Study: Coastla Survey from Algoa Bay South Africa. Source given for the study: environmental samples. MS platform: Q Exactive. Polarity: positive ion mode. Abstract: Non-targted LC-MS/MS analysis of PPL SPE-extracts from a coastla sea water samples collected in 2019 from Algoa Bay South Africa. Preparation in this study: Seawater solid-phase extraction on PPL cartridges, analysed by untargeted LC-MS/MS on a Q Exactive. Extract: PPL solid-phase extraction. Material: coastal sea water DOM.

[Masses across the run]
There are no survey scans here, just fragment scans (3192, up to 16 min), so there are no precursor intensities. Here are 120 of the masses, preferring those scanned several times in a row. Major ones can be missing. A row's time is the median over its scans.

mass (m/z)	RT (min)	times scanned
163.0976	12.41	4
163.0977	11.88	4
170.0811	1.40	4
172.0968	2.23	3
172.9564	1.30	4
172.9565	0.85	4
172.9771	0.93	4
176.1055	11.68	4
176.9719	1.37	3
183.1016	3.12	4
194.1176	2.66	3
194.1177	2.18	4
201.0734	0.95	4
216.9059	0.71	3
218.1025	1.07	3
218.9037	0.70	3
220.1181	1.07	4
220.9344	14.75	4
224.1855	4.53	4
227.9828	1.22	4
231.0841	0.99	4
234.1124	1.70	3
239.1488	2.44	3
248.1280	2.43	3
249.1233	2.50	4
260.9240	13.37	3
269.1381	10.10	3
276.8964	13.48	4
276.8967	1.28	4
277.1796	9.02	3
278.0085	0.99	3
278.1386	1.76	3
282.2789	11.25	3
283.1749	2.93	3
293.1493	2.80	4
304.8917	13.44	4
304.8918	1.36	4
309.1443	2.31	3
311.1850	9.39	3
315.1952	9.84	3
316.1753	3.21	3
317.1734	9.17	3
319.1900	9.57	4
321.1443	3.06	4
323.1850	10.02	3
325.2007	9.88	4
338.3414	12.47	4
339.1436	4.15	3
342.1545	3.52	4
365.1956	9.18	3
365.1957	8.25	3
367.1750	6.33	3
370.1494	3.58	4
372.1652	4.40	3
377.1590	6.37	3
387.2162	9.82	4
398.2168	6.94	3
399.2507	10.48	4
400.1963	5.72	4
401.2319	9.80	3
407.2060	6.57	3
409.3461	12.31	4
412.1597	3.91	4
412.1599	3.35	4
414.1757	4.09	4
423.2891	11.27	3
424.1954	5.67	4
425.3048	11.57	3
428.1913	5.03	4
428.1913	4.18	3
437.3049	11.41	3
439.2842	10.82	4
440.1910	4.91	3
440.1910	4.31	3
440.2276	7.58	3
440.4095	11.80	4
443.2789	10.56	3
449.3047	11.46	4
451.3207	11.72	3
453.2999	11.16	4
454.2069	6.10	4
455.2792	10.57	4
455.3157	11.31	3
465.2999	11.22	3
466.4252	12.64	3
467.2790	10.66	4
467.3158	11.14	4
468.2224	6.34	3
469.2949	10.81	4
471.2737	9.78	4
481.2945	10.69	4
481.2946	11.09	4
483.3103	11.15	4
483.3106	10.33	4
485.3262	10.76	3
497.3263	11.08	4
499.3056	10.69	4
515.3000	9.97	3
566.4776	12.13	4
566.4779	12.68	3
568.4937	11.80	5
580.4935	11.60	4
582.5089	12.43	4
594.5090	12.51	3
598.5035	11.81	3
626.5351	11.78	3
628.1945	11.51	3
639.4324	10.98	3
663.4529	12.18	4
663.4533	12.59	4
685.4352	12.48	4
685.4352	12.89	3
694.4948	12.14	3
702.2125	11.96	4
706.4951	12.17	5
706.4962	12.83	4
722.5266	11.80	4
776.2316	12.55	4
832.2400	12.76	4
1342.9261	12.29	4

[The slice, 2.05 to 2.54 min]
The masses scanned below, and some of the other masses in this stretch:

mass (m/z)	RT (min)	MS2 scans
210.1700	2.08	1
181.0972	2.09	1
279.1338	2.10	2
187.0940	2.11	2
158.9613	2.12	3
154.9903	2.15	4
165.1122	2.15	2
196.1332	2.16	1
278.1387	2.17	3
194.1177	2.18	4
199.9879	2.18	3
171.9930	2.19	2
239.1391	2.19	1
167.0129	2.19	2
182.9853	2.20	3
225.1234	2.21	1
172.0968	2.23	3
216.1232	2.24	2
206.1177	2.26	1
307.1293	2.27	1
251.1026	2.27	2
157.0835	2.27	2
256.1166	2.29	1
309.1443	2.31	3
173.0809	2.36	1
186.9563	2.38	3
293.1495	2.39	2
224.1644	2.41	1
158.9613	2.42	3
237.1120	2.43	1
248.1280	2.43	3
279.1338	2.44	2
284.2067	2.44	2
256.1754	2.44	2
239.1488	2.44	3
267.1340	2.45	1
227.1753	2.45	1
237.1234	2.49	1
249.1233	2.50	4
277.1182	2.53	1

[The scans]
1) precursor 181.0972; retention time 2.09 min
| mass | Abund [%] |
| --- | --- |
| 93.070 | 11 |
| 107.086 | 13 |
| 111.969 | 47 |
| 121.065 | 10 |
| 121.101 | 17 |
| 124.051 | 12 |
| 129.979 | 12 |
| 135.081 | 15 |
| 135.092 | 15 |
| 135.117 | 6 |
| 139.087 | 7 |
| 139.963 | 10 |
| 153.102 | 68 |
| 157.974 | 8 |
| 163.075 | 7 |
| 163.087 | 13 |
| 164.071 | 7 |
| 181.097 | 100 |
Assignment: Composition C9H13N2O2+; not identified further.
Assigned peaks:
- 181.097 precursor
- 164.071 C9H10NO2+ (loss of NH3)
- 163.087 C9H11N2O+ (loss of H2O)
- 153.102 C8H13N2O+ (loss of CO)
- 139.087 C7H11N2O+ (loss of C2H2O)
- 121.065 C8H9O+ (loss of CH4N2O)
- 107.086 C8H11+ (loss of CH2N2O2)
- 93.070 C7H9+ (loss of C2H4N2O2)

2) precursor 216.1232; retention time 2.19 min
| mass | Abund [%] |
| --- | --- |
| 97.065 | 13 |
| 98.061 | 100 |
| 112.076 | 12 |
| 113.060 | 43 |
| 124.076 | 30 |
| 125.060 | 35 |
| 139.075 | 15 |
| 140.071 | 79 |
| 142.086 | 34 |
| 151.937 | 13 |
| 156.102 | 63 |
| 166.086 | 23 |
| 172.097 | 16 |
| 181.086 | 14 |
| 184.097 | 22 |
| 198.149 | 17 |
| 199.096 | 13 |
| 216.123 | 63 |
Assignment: Composition C10H18NO4+; not identified further.
Assigned peaks:
- 216.123 precursor
- 199.096 C10H15O4+ (loss of NH3)
- 184.097 C9H14NO3+ (loss of CH4O)
- 181.086 C10H13O3+ (loss of H2O + NH3)
- 172.097 C8H14NO3+ (loss of C2H4O)
- 166.086 C9H12NO2+
- 156.102 C8H14NO2+ (loss of C2H4O2)
- 142.086 C7H12NO2+ (loss of C3H6O2)
- 140.071 C7H10NO2+ (loss of C3H8O2)
- 139.075 C8H11O2+ (loss of C2H7NO2)
- 125.060 C7H9O2+ (loss of C3H9NO2)
- 124.076 C7H10NO+ (loss of C3H8O3)
- 113.060 C6H9O2+ (loss of C4H9NO2)
- 112.076 C6H10NO+ (loss of C4H8O3)
- 98.061 C5H8NO+ (loss of C5H10O3)
- 97.065 C6H9O+ (loss of C4H9NO3)

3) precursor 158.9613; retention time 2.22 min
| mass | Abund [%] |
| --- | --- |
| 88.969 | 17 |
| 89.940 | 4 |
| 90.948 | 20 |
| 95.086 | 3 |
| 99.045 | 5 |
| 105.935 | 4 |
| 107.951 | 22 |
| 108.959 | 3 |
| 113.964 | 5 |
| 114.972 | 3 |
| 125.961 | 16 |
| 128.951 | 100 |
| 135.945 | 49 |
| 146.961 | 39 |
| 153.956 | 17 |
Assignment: Likely salt cluster ion.

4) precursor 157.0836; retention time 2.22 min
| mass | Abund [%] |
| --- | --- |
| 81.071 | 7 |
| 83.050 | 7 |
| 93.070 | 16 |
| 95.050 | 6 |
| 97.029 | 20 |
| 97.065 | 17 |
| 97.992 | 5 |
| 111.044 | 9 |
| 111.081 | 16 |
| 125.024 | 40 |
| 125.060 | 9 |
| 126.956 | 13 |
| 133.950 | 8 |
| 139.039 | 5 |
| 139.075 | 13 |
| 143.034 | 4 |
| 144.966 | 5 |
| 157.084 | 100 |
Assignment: Small ions: 111.044 C6H7O2+. No confident formula. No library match.

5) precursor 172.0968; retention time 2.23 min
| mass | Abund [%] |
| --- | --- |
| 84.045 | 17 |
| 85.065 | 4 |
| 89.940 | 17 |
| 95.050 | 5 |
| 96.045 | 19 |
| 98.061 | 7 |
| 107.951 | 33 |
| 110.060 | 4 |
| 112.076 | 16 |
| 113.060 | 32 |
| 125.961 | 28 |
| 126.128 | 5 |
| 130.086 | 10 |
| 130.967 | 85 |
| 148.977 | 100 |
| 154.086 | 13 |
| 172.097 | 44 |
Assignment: Ion formula probably C8H14NO3+. Some main peaks are unassigned, so the spectrum may be mixed.

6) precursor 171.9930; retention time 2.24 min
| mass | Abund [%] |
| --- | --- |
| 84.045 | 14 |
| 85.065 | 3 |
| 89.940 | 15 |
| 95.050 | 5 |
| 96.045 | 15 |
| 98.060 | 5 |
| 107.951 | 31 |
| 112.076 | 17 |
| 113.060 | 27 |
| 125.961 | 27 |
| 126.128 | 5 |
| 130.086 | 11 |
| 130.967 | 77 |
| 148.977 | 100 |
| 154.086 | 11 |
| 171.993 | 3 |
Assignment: Likely inorganic or metal-containing ion.

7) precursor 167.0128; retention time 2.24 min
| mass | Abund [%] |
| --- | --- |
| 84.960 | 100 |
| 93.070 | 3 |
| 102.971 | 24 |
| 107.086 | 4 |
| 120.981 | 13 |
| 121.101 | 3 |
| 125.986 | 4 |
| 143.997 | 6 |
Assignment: Likely inorganic or metal-containing ion.

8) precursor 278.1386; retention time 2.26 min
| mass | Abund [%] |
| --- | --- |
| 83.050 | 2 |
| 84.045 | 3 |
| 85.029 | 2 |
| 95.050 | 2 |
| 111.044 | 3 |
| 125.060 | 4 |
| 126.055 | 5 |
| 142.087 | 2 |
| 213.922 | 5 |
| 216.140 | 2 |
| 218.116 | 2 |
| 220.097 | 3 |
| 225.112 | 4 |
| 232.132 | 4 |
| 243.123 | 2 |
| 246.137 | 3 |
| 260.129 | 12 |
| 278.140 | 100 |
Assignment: Composition C15H20NO4+; not identified further.
Assigned peaks:
- 278.140 precursor
- 260.129 C15H18NO3+ (loss of H2O)
- 232.132 C14H18NO2+ (loss of CH2O2)
- 225.112 C12H17O4+ (loss of C3H3N)
- 220.097 C12H14NO3+ (loss of C3H6O)
- 142.087 C7H12NO2+ (loss of C8H8O2)
- 126.055 C6H8NO2+ (loss of C9H12O2)
- 125.060 C7H9O2+ (loss of C8H11NO2)
- 111.044 C6H7O2+ (loss of C9H13NO2)
- 95.050 C6H7O+ (loss of C9H13NO3)
- 85.029 C4H5O2+ (loss of C11H15NO2)
- 84.045 C4H6NO+ (loss of C11H14O3)
- 83.050 C5H7O+ (loss of C10H13NO3)

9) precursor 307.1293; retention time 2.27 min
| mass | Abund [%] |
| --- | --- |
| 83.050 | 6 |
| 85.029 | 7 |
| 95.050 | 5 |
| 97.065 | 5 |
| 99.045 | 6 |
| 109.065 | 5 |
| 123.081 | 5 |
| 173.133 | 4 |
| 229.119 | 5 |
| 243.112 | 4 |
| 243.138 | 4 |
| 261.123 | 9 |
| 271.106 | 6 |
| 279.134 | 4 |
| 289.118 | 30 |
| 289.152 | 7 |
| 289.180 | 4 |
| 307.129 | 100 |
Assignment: Ion formula probably C15H19N2O5+. This scan alone may not settle the call.
Assigned peaks:
- 307.129 precursor
- 289.118 C15H17N2O4+ (loss of H2O)
- 279.134 C14H19N2O4+ (loss of CO)
- 261.123 C14H17N2O3+ (loss of CH2O2)
- 173.133 C13H17+ (loss of C2H2N2O5)
- 109.065 C7H9O+ (loss of C8H10N2O4)
- 99.045 C5H7O2+
- 97.065 C6H9O+
- 95.050 C6H7O+
- 85.029 C4H5O2+
- 83.050 C5H7O+

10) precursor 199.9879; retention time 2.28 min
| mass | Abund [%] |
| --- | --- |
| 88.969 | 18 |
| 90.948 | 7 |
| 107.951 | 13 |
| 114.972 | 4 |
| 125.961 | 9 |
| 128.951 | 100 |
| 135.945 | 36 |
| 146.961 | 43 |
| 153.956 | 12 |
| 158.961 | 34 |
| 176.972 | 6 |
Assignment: Likely inorganic or metal-containing ion.

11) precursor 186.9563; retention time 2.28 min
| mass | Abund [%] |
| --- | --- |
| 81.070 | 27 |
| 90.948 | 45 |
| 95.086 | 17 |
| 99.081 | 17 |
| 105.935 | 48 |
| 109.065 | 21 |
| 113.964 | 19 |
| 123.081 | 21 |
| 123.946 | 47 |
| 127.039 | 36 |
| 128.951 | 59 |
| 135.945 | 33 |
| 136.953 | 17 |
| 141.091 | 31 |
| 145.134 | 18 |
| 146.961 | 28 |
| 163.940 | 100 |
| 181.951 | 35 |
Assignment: Likely inorganic or metal-containing ion.

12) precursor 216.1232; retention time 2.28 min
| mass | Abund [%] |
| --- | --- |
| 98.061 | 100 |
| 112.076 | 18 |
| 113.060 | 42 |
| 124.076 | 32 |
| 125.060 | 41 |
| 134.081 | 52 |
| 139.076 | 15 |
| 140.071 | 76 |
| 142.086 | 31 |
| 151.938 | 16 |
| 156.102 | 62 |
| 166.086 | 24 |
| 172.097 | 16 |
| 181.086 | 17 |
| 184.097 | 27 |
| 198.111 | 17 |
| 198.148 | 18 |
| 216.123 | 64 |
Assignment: C10H18NO4+; most likely C10H17NO4 as [M+H]+. No structure assigned.
Assigned peaks:
- 216.123 precursor
- 184.097 C9H14NO3+ (loss of CH4O)
- 181.086 C10H13O3+ (loss of H2O + NH3)
- 172.097 C8H14NO3+ (loss of C2H4O)
- 166.086 C9H12NO2+
- 156.102 C8H14NO2+ (loss of C2H4O2)
- 142.086 C7H12NO2+ (loss of C3H6O2)
- 140.071 C7H10NO2+ (loss of C3H8O2)
- 139.076 C8H11O2+ (loss of C2H7NO2)
- 134.081 C5H12NO3+ (loss of C5H6O)
- 125.060 C7H9O2+ (loss of C3H9NO2)
- 124.076 C7H10NO+ (loss of C3H8O3)
- 113.060 C6H9O2+ (loss of C4H9NO2)
- 112.076 C6H10NO+ (loss of C4H8O3)
- 98.061 C5H8NO+ (loss of C5H10O3)

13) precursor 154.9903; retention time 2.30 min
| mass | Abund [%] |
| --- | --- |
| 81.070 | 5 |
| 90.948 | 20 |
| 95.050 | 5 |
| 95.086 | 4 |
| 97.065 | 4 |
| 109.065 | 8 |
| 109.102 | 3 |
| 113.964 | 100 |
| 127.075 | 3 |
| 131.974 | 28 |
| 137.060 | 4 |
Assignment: Reads as iron adduct ion (FeC4H7N2O+).

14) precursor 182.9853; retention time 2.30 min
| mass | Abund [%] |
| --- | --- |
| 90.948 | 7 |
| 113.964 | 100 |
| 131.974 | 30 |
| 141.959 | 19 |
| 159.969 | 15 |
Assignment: Likely inorganic or metal-containing ion. This scan alone may not settle the call.

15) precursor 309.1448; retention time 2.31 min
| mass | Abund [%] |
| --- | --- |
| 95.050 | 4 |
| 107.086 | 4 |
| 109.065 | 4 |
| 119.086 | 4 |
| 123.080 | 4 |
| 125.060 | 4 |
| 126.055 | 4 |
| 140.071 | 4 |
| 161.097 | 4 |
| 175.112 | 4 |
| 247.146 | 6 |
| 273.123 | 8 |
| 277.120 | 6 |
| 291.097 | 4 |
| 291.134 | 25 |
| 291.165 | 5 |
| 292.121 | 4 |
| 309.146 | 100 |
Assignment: Ion formula probably C15H21N2O5+. This scan alone may not settle the call.
Assigned peaks:
- 309.146 precursor
- 291.134 C15H19N2O4+ (loss of H2O)
- 273.123 C15H17N2O3+ (loss of 2 H2O)
- 140.071 C7H10NO2+ (loss of C8H11NO3)
- 126.055 C6H8NO2+ (loss of C9H13NO3)
- 125.060 C7H9O2+ (loss of C8H12N2O3)
- 119.086 C9H11+ (loss of C6H10N2O5)
- 109.065 C7H9O+
- 107.086 C8H11+
- 95.050 C6H7O+

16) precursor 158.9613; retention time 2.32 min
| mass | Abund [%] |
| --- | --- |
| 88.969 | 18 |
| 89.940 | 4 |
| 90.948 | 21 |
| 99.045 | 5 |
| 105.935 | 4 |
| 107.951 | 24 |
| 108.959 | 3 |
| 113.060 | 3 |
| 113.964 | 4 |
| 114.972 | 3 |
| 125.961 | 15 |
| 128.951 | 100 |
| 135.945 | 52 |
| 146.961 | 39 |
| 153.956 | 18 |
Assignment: Likely salt cluster ion.

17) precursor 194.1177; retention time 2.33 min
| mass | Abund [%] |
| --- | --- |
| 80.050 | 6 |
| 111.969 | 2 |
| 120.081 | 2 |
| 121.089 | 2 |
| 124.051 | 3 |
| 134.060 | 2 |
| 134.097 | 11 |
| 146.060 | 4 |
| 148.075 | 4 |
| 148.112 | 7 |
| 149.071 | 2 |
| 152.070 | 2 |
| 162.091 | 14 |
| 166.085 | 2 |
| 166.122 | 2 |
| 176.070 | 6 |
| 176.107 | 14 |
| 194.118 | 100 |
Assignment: C11H16NO2+; most likely C11H15NO2 as [M+H]+. No structure assigned.
Assigned peaks:
- 194.118 precursor
- 176.107 C11H14NO+ (loss of H2O)
- 166.122 C10H16NO+ (loss of CO)
- 166.085 C9H12NO2+ (loss of C2H4)
- 162.091 C10H12NO+ (loss of CH4O)
- 152.070 C8H10NO2+ (loss of C3H6)
- 148.112 C10H14N+ (loss of CH2O2)
- 148.075 C9H10NO+ (loss of C2H6O)
- 146.060 C9H8NO+
- 134.097 C9H12N+ (loss of C2H4O2)
- 134.060 C8H8NO+ (loss of C3H8O)
- 120.081 C8H10N+ (loss of C3H6O2)
- 80.050 C5H6N+ (loss of C6H10O2)

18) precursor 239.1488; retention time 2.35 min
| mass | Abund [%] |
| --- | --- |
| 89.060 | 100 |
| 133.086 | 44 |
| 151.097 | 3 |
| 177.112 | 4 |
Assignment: Likely pentaethylene glycol, OCCOCCOCCOCCOCCO (C10H22O6, [M+H]+). Likely class: Organooxygen compounds.
Chance of each structure for C10H22O6 [M+H]+:
- pentaethylene glycol, OCCOCCOCCOCCOCCO (0.89)
- not listed (0.11)
Assigned peaks:
- 89.060 C4H9O2+ (loss of C6H14O4)

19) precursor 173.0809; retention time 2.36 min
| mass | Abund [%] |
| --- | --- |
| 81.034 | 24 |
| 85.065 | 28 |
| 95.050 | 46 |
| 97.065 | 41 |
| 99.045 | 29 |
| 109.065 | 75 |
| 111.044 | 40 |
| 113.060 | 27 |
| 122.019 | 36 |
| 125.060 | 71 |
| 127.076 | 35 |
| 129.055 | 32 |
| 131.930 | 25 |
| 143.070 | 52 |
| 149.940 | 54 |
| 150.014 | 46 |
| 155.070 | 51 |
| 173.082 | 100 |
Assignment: Composition C8H13O4+; not identified further.
Assigned peaks:
- 173.082 precursor
- 155.070 C8H11O3+ (loss of H2O)
- 143.070 C7H11O3+ (loss of CH2O)
- 129.055 C6H9O3+ (loss of C2H4O)
- 127.076 C7H11O2+ (loss of CH2O2)
- 125.060 C7H9O2+ (loss of CH4O2)
- 113.060 C6H9O2+ (loss of C2H4O2)
- 111.044 C6H7O2+ (loss of C2H6O2)
- 109.065 C7H9O+ (loss of CH2O2 + H2O)
- 99.045 C5H7O2+ (loss of C3H6O2)
- 97.065 C6H9O+ (loss of C2H4O3)
- 95.050 C6H7O+ (loss of C2H6O3)
- 85.065 C5H9O+ (loss of C3H4O3)
- 81.034 C5H5O+ (loss of C3H8O3)

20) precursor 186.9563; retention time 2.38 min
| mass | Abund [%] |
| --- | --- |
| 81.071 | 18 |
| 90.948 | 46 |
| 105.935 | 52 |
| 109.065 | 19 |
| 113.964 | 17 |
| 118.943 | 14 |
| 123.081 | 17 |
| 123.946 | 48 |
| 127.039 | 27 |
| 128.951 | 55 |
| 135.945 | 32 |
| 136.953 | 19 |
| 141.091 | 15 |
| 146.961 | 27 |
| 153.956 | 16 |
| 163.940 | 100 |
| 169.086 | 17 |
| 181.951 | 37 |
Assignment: Likely inorganic or metal-containing ion.

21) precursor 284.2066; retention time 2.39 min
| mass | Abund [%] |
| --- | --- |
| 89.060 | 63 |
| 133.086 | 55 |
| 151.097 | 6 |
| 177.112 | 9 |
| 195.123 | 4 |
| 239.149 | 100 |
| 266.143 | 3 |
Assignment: C12H30NO6+; most likely C12H26O6 as [M+NH4]+. No structure assigned. Likely class: Organooxygen compounds.
Chance of each structure for C12H26O6 [M+NH4]+:
- 3,6,9,12,15-Pentaoxaheptadecan-1-ol, CCOCCOCCOCCOCCOCCO (0.41)
- not listed (0.59)
Assigned peaks:
- 239.149 C10H23O6+ (loss of C2H7N)
- 151.097 C6H15O4+ (loss of C6H15NO2)
- 89.060 C4H9O2+

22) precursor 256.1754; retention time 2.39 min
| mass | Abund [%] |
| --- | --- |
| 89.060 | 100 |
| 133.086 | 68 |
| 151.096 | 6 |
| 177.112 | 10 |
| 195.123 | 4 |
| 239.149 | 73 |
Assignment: Appears at about the same time as scan 18, and the two masses fit one molecule, C10H22O6, as [M+H]+ there and [M+NH4]+ here. C10H22O6, seen as [M+NH4]+; assigned to pentaethylene glycol, OCCOCCOCCOCCOCCO. Likely class: Organooxygen compounds.
Chance of each structure for C10H22O6 [M+NH4]+:
- pentaethylene glycol, OCCOCCOCCOCCOCCO (0.91)
- not listed (0.09)
Assigned peaks:
- 239.149 C10H23O6+ (loss of NH3)
- 177.112 C8H17O4+
- 151.096 C6H15O4+ (loss of C4H11NO2)
- 89.060 C4H9O2+

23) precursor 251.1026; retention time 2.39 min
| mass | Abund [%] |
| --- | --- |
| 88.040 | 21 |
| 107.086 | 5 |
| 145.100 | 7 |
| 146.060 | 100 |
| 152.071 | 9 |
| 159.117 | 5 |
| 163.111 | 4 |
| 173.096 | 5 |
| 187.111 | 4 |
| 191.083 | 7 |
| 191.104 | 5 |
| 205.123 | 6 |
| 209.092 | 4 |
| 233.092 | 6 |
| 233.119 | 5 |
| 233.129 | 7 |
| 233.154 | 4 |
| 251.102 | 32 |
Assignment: C12H15N2O4+; most likely C12H14N2O4 as [M+H]+. No structure assigned.
Assigned peaks:
- 251.102 precursor
- 233.092 C12H13N2O3+ (loss of H2O)
- 209.092 C10H13N2O3+ (loss of C2H2O)
- 152.071 C8H10NO2+ (loss of C4H5NO2)
- 146.060 C9H8NO+ (loss of C3H7NO3)
- 107.086 C8H11+ (loss of C4H4N2O4)
- 88.040 C3H6NO2+ (loss of C9H9NO2)

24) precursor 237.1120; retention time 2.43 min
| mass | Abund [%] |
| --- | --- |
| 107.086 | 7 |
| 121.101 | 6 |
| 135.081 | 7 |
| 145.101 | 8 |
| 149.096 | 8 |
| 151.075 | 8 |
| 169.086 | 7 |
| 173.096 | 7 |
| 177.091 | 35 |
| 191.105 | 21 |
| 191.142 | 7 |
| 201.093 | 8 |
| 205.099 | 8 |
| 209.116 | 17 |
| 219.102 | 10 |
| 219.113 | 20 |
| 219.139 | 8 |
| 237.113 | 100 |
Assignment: Composition C13H17O4+; not identified further.
Assigned peaks:
- 237.113 precursor
- 219.102 C13H15O3+ (loss of H2O)
- 209.116 C12H17O3+ (loss of CO)
- 177.091 C11H13O2+ (loss of C2H4O2)
- 169.086 C9H13O3+ (loss of C4H4O)
- 151.075 C9H11O2+ (loss of C4H6O2)
- 107.086 C8H11+ (loss of C5H6O4)

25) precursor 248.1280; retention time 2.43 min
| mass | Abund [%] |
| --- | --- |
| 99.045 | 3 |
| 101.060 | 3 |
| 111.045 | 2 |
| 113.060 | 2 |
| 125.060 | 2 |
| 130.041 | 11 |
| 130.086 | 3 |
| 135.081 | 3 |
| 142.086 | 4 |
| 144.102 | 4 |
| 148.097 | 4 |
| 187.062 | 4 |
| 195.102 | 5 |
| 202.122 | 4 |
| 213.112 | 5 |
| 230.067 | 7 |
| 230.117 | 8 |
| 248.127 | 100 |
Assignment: Composition C14H18NO3+; not identified further.
Assigned peaks:
- 248.127 precursor
- 230.117 C14H16NO2+ (loss of H2O)
- 202.122 C13H16NO+ (loss of CH2O2)
- 195.102 C11H15O3+ (loss of C3H3N)
- 148.097 C6H14NO3+ (loss of C8H4)
- 144.102 C7H14NO2+ (loss of C7H4O)
- 142.086 C7H12NO2+ (loss of C7H6O)
- 130.086 C6H12NO2+ (loss of C8H6O)
- 130.041 C9H6O+•
- 125.060 C7H9O2+ (loss of C7H9NO)
- 113.060 C6H9O2+ (loss of C8H9NO)
- 111.045 C6H7O2+ (loss of C8H11NO)
- 101.060 C5H9O2+ (loss of C9H9NO)
- 99.045 C5H7O2+ (loss of C9H11NO)

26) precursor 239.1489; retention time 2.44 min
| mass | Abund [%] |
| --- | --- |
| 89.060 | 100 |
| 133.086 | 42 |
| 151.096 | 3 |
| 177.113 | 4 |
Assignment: Likely pentaethylene glycol, OCCOCCOCCOCCOCCO (C10H22O6, [M+H]+). Likely class: Organooxygen compounds.
Chance of each structure for C10H22O6 [M+H]+:
- pentaethylene glycol, OCCOCCOCCOCCOCCO (0.88)
- not listed (0.12)
Assigned peaks:
- 177.113 C8H17O4+ (loss of C2H6O2)
- 89.060 C4H9O2+ (loss of C6H14O4)

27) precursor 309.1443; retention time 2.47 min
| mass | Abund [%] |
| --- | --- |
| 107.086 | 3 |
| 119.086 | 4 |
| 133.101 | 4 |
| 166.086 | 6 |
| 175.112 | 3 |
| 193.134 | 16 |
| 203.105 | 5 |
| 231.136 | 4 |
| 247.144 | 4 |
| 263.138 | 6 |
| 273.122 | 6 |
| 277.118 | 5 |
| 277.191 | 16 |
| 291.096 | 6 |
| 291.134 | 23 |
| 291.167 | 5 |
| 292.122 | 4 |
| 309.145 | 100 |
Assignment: C15H21N2O5+; most likely C15H20N2O5 as [M+H]+. No structure assigned.
Assigned peaks:
- 309.145 precursor
- 291.134 C15H19N2O4+ (loss of H2O)
- 277.118 C14H17N2O4+ (loss of CH4O)
- 263.138 C14H19N2O3+ (loss of CH2O2)
- 247.144 C14H19N2O2+ (loss of CH2O3)
- 193.134 C11H17N2O+ (loss of C4H4O4)
- 166.086 C9H12NO2+ (loss of C6H9NO3)
- 119.086 C9H11+ (loss of C6H10N2O5)
- 107.086 C8H11+

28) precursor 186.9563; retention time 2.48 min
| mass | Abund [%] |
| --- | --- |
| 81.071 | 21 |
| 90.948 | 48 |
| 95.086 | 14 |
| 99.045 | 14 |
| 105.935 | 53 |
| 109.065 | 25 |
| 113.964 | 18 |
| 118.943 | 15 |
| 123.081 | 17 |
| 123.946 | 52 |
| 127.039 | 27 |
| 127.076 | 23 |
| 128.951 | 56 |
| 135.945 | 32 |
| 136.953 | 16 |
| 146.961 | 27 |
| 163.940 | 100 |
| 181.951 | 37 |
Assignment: Likely inorganic or metal-containing ion.

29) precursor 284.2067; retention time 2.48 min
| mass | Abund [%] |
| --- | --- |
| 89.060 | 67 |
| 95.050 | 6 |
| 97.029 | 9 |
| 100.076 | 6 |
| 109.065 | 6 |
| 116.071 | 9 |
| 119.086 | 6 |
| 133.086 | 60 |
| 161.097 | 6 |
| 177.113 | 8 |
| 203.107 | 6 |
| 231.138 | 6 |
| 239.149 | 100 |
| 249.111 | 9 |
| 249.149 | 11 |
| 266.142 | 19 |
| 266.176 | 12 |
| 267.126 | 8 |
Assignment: C12H30NO6+; most likely C12H26O6 as [M+NH4]+. No structure assigned. Likely class: Organooxygen compounds.
Chance of each structure for C12H26O6 [M+NH4]+:
- 3,6,9,12,15-Pentaoxaheptadecan-1-ol, CCOCCOCCOCCOCCOCCO (0.41)
- not listed (0.59)
Assigned peaks:
- 239.149 C10H23O6+ (loss of C2H7N)
- 119.086 C9H11+
- 109.065 C7H9O+
- 97.029 C5H5O2+
- 95.050 C6H7O+
- 89.060 C4H9O2+

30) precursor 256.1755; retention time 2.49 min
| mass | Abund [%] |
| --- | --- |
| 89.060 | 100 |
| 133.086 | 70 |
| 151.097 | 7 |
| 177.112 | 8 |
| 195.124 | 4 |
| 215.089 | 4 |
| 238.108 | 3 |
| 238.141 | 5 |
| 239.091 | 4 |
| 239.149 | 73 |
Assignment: Elutes with scan 18, and together they fit one molecule, C10H22O6, as [M+H]+ there and [M+NH4]+ here. Likely pentaethylene glycol, OCCOCCOCCOCCOCCO (C10H22O6, [M+NH4]+). Likely class: Organooxygen compounds.
Chance of each structure for C10H22O6 [M+NH4]+:
- pentaethylene glycol, OCCOCCOCCOCCOCCO (0.90)
- not listed (0.10)
Assigned peaks:
- 239.149 C10H23O6+ (loss of NH3)
- 195.124 C8H19O5+ (loss of C2H7NO)
- 177.112 C8H17O4+
- 151.097 C6H15O4+ (loss of C4H11NO2)
- 89.060 C4H9O2+

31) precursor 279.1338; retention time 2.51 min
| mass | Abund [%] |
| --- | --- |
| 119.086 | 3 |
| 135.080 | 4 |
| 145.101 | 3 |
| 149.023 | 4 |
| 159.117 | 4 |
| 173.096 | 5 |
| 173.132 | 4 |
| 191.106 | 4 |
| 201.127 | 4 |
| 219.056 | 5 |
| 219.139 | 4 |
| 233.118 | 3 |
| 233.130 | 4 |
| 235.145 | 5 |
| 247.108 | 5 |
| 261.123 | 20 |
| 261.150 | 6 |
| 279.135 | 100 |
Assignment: C14H19N2O4+; most likely C14H18N2O4 as [M+H]+. No structure assigned. This scan alone may not settle the call.
Assigned peaks:
- 279.135 precursor
- 261.123 C14H17N2O3+ (loss of H2O)
- 247.108 C13H15N2O3+ (loss of CH4O)
- 173.132 C13H17+ (loss of CH2N2O4)
- 149.023 C8H5O3+ (loss of C6H14N2O)
- 119.086 C9H11+ (loss of C5H8N2O4)

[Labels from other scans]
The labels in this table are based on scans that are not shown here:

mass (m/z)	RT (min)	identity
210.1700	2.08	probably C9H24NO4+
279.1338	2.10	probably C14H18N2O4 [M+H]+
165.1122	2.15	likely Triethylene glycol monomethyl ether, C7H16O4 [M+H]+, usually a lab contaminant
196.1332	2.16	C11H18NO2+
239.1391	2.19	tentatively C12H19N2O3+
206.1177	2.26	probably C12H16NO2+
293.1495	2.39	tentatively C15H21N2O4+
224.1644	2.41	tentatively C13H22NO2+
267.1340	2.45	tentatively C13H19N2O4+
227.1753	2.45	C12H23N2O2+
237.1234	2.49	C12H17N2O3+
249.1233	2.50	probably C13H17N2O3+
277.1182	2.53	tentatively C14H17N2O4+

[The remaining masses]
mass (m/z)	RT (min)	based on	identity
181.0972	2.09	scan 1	C9H13N2O2+
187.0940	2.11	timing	probably [M+Na]+ of the molecule that gives 165.1122 (likely Triethylene glycol monomethyl ether), usually a lab contaminant
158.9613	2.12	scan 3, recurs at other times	probably a salt cluster ion (perhaps background, or a peak's tail)
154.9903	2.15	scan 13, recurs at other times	probably an iron adduct ion (perhaps background, or a peak's tail)
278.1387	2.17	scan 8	C15H20NO4+
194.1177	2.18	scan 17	probably C11H15NO2 [M+H]+
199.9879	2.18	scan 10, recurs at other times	probably an inorganic or metal-containing ion (perhaps background, or a peak's tail)
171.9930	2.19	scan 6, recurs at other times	probably an inorganic or metal-containing ion (perhaps background, or a peak's tail)
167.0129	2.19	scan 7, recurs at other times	probably an inorganic or metal-containing ion (perhaps background, or a peak's tail)
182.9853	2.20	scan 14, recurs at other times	probably an inorganic or metal-containing ion (perhaps background, or a peak's tail)
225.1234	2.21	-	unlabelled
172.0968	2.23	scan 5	tentatively C8H14NO3+ (the spectrum may be mixed)
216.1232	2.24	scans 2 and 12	probably C10H17NO4 [M+H]+
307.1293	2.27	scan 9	tentatively C15H19N2O5+
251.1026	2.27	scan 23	probably C12H14N2O4 [M+H]+
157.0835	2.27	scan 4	unlabelled
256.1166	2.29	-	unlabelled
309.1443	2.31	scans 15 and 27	probably C15H20N2O5 [M+H]+
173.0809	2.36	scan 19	C8H13O4+
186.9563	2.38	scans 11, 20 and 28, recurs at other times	probably an inorganic or metal-containing ion (perhaps background, or a peak's tail)
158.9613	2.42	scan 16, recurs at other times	probably a salt cluster ion (perhaps background, or a peak's tail)
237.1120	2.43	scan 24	C13H17O4+
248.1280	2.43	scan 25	C14H18NO3+
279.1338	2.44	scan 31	probably C14H18N2O4 [M+H]+
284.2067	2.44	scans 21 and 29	probably C12H26O6 [M+NH4]+
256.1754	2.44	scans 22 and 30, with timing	probably [M+NH4]+ of the molecule that gives 239.1488 (likely pentaethylene glycol), usually a lab contaminant
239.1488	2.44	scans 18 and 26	likely pentaethylene glycol, C10H22O6 [M+H]+, usually a lab contaminant

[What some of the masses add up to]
- At 2.15 min, 2 masses probably come from one molecule, likely Triethylene glycol monomethyl ether (C7H16O4), usually a lab contaminant: 165.1122 [M+H]+ and 187.0940 [M+Na]+.
- At 2.44 min, 2 masses probably come from one molecule, likely pentaethylene glycol (C10H22O6), usually a lab contaminant: 239.1488 [M+H]+ and 256.1754 [M+NH4]+.